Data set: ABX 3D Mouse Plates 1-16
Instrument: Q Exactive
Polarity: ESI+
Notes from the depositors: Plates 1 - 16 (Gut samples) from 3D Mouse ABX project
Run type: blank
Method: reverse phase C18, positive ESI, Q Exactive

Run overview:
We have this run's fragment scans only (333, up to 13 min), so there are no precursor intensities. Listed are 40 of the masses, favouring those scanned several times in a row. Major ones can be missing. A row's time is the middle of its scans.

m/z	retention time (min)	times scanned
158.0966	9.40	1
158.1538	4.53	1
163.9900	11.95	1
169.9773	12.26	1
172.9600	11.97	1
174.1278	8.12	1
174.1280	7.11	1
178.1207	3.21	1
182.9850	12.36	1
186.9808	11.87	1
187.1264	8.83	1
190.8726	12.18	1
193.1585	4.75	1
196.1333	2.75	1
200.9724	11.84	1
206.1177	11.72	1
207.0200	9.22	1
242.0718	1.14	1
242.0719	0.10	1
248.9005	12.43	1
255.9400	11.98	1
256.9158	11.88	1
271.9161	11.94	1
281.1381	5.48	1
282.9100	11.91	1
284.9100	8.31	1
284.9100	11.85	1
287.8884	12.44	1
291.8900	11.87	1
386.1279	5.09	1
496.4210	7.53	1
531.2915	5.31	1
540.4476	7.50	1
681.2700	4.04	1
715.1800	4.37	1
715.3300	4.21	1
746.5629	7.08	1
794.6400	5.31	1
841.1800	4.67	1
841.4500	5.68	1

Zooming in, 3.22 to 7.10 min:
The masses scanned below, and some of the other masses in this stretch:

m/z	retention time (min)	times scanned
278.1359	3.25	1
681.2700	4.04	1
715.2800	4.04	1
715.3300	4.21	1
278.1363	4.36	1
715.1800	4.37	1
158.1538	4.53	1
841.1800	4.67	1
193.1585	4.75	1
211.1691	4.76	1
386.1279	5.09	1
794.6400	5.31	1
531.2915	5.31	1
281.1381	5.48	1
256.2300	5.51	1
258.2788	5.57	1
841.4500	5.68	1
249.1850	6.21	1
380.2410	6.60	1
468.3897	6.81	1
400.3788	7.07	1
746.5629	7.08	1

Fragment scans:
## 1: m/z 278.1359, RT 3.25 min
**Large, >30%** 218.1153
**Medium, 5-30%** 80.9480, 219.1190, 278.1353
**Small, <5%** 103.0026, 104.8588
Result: Ion formula probably C13H21NNaO4+. (p = 0.73).
Assigned peaks: 218.1153 C11H17NNaO2+ (C2H4O2 lost); 278.1353 C13H21NNaO4+ (precursor)

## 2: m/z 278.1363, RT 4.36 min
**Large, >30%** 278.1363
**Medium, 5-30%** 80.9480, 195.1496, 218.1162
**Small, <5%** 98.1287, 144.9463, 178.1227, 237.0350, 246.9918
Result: Ion formula probably C13H21NNaO4+. Another ion of the same compound would help confirm this.

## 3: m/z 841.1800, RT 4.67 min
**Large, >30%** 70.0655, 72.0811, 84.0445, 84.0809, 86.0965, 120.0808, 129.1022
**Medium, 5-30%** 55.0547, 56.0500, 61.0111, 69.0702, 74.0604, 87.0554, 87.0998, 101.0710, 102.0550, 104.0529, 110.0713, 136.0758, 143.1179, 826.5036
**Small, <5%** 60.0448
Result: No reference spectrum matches. No confident formula. Low-mass fragments fit 136.0758 C8H10NO+, 129.1022 C6H13N2O+, 120.0808 C8H10N+, 110.0713 C5H8N3+, 102.0550 C4H8NO2+, 101.0710 C4H9N2O+, 87.0554 C3H7N2O+, 86.0965 C5H12N+, 84.0809 C5H10N+, 84.0445 C4H6NO+, 74.0604 C3H8NO+, 72.0811 C4H10N+, 70.0655 C4H8N+, 69.0702 C5H9+, 56.0500 C3H6N+, 55.0547 C4H7+. Often a marker: 136.0758 (tyrosine immonium), 120.0808 (phenylalanine immonium), 86.0965 (leucine or isoleucine immonium); isomers are possible.

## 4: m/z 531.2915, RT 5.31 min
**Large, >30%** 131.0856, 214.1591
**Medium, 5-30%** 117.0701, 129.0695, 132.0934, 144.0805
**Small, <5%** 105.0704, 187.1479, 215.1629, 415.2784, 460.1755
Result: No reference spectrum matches. Formula candidates: C25H43N2O10+, score 0.51. Under C25H43N2O10+: fragment formulas: 214.1591 C15H20N+, 187.1479 C14H19+, 144.0805 C10H10N+, 131.0856 C10H11+, 129.0695 C10H9+, 117.0701 C9H9+, 105.0704 C8H9+.

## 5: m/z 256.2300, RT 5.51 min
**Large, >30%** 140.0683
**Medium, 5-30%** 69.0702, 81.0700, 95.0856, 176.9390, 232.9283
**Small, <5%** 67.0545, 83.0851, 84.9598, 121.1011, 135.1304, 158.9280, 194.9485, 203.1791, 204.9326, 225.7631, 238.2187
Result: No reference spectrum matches. No confident formula.

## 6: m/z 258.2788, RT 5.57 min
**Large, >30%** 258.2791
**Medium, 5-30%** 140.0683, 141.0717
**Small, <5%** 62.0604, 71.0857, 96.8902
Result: Ion formula probably C16H36NO+.

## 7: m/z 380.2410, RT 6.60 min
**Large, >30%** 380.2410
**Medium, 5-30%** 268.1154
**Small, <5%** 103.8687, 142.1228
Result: Ion formula probably C19H35NNaO5+. (p = 0.88).
Assigned peaks: 142.1228 C8H16NO+; 268.1154 C11H19NNaO5+; 380.2410 C19H35NNaO5+ (precursor)

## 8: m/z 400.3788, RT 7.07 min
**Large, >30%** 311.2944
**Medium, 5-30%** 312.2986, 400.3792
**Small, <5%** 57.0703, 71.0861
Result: Ion formula probably C24H50NO3+. (p = 0.86).
Structure candidates for C24H50NO3 [M]+, most likely first: 2-hydroxyethyl-dimethyl-(2-octadecanoyloxyethyl)azanium, CCCCCCCCCCCCCCCCCC(=O)OCC[N+](C)(C)CCO 0.45; other 0.55
Assigned peaks: 311.2944 C20H39O2+ (C4H11NO lost); 400.3792 C24H50NO3+ (precursor)

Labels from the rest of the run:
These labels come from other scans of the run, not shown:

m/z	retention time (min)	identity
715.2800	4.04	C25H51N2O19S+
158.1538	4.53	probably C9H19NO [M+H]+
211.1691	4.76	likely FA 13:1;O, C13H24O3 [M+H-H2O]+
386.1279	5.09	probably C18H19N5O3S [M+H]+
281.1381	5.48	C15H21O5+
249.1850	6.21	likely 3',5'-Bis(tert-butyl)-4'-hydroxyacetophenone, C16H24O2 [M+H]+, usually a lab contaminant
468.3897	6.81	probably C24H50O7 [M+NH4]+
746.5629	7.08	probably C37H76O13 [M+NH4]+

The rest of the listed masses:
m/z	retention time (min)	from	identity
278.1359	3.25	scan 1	tentatively C13H21NNaO4+
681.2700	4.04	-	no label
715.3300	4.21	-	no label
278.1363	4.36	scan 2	tentatively C13H21NNaO4+
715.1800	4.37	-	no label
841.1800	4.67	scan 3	no label
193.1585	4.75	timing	probably [M+H-2H2O]+ of the molecule that gives 211.1691 (likely FA 13:1;O)
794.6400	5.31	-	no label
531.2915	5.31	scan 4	no label
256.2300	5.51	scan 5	no label
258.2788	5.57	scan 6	tentatively C16H36NO+
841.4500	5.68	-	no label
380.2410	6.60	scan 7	tentatively C19H35NNaO5+
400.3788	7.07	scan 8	tentatively C24H50NO3+

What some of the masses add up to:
- At 4.76 min, 2 masses probably come from one molecule, likely FA 13:1;O (C13H24O3): 211.1691 [M+H-H2O]+ and 193.1585 [M+H-2H2O]+.